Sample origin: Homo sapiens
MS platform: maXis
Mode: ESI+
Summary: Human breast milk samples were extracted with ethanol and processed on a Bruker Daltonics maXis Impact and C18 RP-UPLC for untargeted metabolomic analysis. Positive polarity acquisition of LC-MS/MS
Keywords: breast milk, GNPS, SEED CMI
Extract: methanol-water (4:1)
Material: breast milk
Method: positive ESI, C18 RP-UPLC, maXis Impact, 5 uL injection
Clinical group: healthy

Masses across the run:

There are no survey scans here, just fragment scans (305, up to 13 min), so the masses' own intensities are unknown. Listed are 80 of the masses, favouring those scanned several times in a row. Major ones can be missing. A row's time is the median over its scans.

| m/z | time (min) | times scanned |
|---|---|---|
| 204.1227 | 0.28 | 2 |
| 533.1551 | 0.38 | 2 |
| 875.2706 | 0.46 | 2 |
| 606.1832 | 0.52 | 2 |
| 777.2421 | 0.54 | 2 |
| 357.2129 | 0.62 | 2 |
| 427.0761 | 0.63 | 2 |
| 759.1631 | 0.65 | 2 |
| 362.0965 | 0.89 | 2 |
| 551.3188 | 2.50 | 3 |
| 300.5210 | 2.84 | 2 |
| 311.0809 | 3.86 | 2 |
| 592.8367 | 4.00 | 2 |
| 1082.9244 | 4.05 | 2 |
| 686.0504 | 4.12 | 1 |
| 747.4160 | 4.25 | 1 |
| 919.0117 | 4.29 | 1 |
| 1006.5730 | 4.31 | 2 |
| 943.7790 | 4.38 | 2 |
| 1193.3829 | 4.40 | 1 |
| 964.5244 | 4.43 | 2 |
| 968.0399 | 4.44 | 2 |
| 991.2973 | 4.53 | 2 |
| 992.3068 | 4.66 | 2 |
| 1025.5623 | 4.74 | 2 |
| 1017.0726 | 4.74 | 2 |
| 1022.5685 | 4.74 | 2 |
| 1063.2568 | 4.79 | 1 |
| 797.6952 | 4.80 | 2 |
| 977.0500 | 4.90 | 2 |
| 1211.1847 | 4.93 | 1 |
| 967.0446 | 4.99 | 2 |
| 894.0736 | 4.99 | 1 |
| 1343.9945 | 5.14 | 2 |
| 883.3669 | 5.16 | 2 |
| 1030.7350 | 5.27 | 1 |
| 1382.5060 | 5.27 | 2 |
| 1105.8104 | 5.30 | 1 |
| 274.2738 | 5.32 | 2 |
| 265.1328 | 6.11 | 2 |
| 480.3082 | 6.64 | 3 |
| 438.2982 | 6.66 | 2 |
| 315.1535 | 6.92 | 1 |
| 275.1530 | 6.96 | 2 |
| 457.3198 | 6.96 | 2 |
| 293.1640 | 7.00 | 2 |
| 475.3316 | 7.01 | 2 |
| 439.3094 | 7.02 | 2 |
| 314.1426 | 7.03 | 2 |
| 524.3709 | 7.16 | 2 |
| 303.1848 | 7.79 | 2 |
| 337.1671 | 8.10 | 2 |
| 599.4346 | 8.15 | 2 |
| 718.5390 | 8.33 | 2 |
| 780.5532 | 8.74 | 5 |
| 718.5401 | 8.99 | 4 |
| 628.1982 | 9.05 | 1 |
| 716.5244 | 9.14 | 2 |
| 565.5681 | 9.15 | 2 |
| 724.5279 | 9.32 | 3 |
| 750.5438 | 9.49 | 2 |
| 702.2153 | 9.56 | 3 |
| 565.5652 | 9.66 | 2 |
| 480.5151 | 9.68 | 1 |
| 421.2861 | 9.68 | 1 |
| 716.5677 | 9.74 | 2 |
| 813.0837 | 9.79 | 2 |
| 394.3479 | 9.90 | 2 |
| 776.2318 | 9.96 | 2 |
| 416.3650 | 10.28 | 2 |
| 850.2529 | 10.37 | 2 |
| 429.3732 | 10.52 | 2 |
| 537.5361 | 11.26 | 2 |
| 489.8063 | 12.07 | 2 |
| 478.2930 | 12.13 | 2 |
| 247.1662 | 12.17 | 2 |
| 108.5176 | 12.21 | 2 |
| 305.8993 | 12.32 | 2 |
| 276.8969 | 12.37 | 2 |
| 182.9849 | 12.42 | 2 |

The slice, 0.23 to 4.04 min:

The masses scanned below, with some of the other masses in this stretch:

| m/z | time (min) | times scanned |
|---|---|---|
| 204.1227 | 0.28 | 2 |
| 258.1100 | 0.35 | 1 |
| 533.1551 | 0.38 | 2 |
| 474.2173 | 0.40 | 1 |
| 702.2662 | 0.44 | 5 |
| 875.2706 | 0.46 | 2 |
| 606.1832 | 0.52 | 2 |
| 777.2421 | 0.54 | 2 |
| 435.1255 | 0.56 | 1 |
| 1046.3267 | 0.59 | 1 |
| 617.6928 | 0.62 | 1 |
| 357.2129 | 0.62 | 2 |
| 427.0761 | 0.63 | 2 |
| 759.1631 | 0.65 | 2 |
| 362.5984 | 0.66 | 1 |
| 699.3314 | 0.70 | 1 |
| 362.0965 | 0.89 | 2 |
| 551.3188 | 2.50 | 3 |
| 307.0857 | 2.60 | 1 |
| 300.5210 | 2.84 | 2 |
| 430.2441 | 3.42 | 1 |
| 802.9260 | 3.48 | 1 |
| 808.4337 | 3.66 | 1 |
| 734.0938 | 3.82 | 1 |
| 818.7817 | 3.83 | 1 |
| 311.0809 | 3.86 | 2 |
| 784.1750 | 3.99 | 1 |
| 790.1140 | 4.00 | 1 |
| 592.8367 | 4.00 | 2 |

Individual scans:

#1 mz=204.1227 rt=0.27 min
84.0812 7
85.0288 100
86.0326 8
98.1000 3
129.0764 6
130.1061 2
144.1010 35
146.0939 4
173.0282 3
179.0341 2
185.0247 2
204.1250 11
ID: Composition C9H18NO4+; not identified further. This scan alone may not settle the call. Confidence 0.98.
Fragment ions:
204.1250 C9H18NO4+ (precursor)
144.1010 C7H14NO2+
85.0288 C4H5O2+
84.0812 C5H10N+

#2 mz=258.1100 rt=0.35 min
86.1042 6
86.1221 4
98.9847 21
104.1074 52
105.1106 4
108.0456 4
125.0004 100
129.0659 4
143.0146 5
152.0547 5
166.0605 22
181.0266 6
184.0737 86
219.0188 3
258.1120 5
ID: C8H20NO6P, [M+H]+: Glycero-3-phosphocholine or an isomer (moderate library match). C[N+](C)(C)CCOP(=O)([O-])OCC(O)CO. Compound class: Lipids and lipid-like molecules > Glycerophospholipids.
Fragment ions:
258.1120 C8H21NO6P+ (precursor)
184.0737 C5H15NO4P+
181.0266 C5H10O5P+
125.0004 C2H6O4P+
104.1074 C5H14NO+
98.9847 H4O4P+

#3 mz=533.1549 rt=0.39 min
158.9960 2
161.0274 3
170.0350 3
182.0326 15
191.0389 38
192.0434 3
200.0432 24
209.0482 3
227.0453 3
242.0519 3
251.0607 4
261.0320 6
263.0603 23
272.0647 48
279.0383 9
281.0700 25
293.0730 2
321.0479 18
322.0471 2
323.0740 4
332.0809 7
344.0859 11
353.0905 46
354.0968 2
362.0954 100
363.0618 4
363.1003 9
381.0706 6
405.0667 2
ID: Neutral losses: C6H12O6 to 353.0905. Candidate ion formulas, none certain: C20H29N4O11S+, score 0.14. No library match.

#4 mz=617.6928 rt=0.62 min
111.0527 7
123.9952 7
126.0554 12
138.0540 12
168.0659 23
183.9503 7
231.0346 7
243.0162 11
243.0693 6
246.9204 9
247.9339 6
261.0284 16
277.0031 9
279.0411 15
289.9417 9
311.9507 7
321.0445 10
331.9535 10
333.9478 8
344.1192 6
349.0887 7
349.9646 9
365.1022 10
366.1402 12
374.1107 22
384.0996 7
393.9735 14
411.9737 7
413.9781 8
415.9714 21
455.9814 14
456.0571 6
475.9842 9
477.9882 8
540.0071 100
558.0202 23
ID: Fragments with one fitting formula: 168.0659 C8H10NO3+, 126.0554 C6H8NO2+. Formula: undetermined. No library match.

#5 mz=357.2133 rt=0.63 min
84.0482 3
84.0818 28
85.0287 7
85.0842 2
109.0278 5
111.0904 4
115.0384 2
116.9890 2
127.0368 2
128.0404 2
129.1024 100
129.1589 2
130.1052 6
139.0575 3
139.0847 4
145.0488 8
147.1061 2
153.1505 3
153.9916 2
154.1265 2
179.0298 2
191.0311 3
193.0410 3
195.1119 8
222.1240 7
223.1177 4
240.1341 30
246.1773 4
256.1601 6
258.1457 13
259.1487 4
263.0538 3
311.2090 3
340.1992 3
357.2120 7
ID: Composition C16H29N4O5+; not identified further. Confidence 0.97.
Fragment ions:
357.2120 C16H29N4O5+ (precursor)
258.1457 C11H20N3O4+
240.1341 C11H18N3O3+
222.1240 C11H16N3O2+
195.1119 C10H15N2O2+
145.0488 C6H9O4+
129.1024 C6H13N2O+
109.0278 C6H5O2+
85.0287 C4H5O2+
Structure candidates, most likely first:
0.17 Glu-Lys-Val, CC(C)C(NC(=O)C(CCCCN)NC(=O)C(N)CCC(=O)O)C(=O)O as [M+H-H2O]+
0.11 CC(C)C(NC(=O)C(CCCCN)NC(=O)C1CCC(=O)N1)C(=O)O as [M+H]+ (in silico)
0.72 none of these

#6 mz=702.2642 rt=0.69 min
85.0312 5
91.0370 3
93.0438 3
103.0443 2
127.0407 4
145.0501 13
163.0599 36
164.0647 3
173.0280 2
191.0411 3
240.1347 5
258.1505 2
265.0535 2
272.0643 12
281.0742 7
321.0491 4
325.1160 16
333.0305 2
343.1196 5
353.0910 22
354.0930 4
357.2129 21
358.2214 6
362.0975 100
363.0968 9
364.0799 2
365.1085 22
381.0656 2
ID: Formula: undetermined. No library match.

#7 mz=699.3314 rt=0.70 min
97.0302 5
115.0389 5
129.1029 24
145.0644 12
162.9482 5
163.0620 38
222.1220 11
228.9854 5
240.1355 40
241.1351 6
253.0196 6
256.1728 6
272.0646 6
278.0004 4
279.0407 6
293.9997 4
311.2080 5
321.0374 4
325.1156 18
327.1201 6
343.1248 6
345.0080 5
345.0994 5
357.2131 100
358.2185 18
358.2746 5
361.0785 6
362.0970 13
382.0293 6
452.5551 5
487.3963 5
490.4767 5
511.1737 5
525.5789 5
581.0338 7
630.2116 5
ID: Fragments with one fitting formula: 129.1029 C6H13N2O+, 115.0389 C5H7O3+. Formula: undetermined. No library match.

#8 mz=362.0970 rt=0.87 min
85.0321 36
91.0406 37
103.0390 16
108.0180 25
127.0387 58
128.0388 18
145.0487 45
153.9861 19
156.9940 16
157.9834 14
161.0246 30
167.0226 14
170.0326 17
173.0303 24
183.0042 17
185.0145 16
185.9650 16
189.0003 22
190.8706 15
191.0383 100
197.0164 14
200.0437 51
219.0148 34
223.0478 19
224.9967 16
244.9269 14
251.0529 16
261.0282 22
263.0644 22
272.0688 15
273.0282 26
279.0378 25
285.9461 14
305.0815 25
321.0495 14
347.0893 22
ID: Neutral losses: C6H10O5 to 200.0437. Fragments with one fitting formula: 103.0390 C4H7O3+. Formula: undetermined. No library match.

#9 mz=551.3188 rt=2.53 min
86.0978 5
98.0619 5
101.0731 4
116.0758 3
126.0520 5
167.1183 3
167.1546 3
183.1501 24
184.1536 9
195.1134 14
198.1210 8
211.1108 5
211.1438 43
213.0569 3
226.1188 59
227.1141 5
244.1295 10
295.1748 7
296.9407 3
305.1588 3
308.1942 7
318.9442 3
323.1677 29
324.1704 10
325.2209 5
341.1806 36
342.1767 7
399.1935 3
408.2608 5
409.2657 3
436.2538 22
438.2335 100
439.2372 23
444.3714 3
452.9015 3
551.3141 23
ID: Likely formula C26H42N6O7 ([M+H]+, ion C26H43N6O7+). Confidence 0.97. Likely class: Polypeptides.
Fragment ions:
551.3141 C26H43N6O7+ (precursor)
438.2335 C20H32N5O6+
436.2538 C21H34N5O5+
408.2608 C20H34N5O4+
342.1767 C14H24N5O5+
341.1806 C15H25N4O5+
323.1677 C10H23N6O6+
295.1748 C13H27O7+
244.1295 C10H18N3O4+
227.1141 C9H15N4O3+
226.1188 C10H16N3O3+
211.1438 C11H19N2O2+
211.1108 C15H15O+
195.1134 C10H15N2O2+
183.1501 C10H19N2O+
Structure candidates for C26H42N6O7 [M+H]+, most likely first:
0.08 CCC(C)C(N)C(=O)N1CCCC1C(=O)N1CCCC1C(=O)NC(CCC(N)=O)C(=O)N1CCCC1C(=O)O (in silico)
0.04 CC(C)CC(N)C(=O)N1CCCC1C(=O)N1CCCC1C(=O)NC(CCC(N)=O)C(=O)N1CCCC1C(=O)O (in silico)
0.88 none of these

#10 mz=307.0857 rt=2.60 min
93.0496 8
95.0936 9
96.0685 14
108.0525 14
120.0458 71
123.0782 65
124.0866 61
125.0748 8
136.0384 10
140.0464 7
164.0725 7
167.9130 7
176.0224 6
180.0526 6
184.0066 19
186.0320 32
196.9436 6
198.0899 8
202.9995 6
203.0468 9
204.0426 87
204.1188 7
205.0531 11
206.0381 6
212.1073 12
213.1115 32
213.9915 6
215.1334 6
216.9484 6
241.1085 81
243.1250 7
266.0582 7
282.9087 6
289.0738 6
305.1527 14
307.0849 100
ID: Tentatively Cc1cc(C)nc(NS(=O)(=O)c2ccc(NC=O)cc2)n1 or a related isomer (C13H14N4O3S, [M+H]+). Confidence 0.51. Likely class: Benzene and substituted derivatives.
Fragment ions:
307.0849 C13H15N4O3S+ (precursor)
289.0738 C13H13N4O2S+
266.0582 C11H12N3O3S+
243.1250 C13H15N4O+
241.1085 C13H13N4O+
206.0381 C9H8N3OS+
186.0320 C11H6O3+•
184.0066 C7H6NO3S+
140.0464 C5H6N3O2+
136.0384 C7H6NO2+
124.0866 C6H10N3+
123.0782 C6H9N3+•
Structure candidates for C13H14N4O3S [M+H]+, most likely first:
0.36 Cc1cc(C)nc(NS(=O)(=O)c2ccc(NC=O)cc2)n1
0.24 formylsulfamethin, Cc1cc(NS(=O)(=O)c2ccc(NC=O)cc2)nc(C)n1
0.04 C=Nc1ccc(S(=O)(=O)Nc2nc(C)cc(C)n2)cc1O (in silico)
0.36 none of these

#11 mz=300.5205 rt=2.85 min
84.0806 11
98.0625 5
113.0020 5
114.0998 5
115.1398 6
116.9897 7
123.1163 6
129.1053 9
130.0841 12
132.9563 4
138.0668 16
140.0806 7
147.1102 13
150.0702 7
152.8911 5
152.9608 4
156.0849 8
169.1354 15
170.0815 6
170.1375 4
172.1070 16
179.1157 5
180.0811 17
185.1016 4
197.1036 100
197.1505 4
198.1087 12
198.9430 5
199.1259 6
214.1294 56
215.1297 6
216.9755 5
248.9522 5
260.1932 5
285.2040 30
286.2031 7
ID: Fragments with one fitting formula: 84.0806 C5H10N+. Formula: undetermined. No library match.

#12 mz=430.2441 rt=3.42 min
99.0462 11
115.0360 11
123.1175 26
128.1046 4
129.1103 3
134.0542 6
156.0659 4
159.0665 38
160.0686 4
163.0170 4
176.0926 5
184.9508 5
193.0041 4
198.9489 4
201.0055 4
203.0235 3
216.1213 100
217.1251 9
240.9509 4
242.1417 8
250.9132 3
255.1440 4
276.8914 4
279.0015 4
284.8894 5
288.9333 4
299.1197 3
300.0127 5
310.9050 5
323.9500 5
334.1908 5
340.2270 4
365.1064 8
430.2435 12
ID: Tentative composition C21H36NO8+. This scan alone may not settle the call.

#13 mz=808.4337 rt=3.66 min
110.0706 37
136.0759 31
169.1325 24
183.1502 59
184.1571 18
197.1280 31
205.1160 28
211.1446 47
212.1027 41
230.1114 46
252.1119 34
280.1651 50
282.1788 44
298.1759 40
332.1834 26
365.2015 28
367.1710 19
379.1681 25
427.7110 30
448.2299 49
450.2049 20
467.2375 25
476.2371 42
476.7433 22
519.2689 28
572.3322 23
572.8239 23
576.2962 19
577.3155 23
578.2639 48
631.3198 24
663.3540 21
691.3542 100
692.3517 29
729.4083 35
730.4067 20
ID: Fragments with one fitting formula: 136.0759 C8H10NO+, 110.0706 C5H8N3+. Formula: undetermined. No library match.

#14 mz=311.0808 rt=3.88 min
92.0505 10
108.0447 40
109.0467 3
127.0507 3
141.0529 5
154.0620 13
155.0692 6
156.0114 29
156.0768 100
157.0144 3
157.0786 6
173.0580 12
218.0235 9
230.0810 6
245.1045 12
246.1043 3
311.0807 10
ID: Likely Sulfadimethoxine, COc1cc(NS(=O)(=O)c2ccc(N)cc2)nc(OC)n1 (C12H14N4O4S, [M+H]+). Confidence 0.79. Likely class: Benzene and substituted derivatives.
Fragment ions:
311.0807 C12H15N4O4S+ (precursor)
245.1045 C12H13N4O2+
218.0235 C6H8N3O4S+ from *S(=O)(=O)Nc1cc(OC)nc(OC)n1
173.0580 C9H7N3O+•
156.0768 C6H10N3O2+ from *Nc1cc(OC)nc(OC)n1
156.0114 C6H6NO2S+ from *S(=O)(=O)c1ccc(N)cc1
154.0620 C6H8N3O2+ from *Nc1cc(OC)nc(OC)n1
108.0447 C6H6NO+
Structure candidates for C12H14N4O4S [M+H]+, most likely first:
0.79 Sulfadimethoxine, COc1cc(NS(=O)(=O)c2ccc(N)cc2)nc(OC)n1
0.09 sulphamoprine, COc1cc(OC)nc(NS(=O)(=O)c2ccc(N)cc2)n1
0.05 Sulfadoxine, COc1ncnc(NS(=O)(=O)c2ccc(N)cc2)c1OC
0.07 none of these

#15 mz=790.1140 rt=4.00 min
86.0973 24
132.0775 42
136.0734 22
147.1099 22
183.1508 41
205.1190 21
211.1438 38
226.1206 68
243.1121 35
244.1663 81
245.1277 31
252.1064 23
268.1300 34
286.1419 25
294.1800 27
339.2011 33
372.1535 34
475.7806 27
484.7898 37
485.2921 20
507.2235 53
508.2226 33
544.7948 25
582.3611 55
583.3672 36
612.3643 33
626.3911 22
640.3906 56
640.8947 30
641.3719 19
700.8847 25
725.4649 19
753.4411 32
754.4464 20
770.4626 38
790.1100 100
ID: Fragments with one fitting formula: 86.0973 C5H12N+. Formula: undetermined. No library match.

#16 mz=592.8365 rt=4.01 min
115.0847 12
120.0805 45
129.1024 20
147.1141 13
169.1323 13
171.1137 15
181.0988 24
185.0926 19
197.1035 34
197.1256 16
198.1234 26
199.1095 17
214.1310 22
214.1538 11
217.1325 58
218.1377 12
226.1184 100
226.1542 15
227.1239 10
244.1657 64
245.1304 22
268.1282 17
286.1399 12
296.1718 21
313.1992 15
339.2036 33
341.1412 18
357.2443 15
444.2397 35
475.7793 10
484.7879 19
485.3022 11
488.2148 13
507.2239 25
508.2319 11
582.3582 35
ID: Fragments with one fitting formula: 129.1024 C6H13N2O+, 120.0805 C8H10N+. Formula: undetermined. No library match.

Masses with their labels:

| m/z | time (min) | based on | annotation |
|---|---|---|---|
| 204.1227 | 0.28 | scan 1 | probably C9H18NO4+ |
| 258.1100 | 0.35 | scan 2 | tentatively Glycero-3-phosphocholine or an isomer, C8H20NO6P [M+H]+ |
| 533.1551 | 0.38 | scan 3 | no label |
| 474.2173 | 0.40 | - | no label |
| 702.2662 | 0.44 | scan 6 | no label |
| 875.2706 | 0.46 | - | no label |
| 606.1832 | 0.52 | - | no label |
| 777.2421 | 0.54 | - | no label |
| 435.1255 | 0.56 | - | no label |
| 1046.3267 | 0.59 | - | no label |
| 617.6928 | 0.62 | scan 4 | no label |
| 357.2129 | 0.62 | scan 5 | C16H29N4O5+ |
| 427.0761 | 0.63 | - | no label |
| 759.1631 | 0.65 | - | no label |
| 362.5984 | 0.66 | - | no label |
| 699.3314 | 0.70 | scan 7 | no label |
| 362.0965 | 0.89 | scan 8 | no label |
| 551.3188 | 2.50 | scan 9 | probably C26H42N6O7 [M+H]+ |
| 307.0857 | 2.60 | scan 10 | tentatively Cc1cc(C)nc(NS(=O)(=O)c2ccc(NC=O)cc2)n1 or an isomer, C13H14N4O3S [M+H]+ |
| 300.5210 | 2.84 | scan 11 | no label |
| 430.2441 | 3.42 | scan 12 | tentatively C21H36NO8+ |
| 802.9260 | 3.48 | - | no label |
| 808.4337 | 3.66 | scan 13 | no label |
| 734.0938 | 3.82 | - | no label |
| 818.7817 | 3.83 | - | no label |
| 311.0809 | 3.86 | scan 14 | likely Sulfadimethoxine, C12H14N4O4S [M+H]+, often an added standard |
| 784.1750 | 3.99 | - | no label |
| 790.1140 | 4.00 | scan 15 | no label |
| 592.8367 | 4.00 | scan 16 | no label |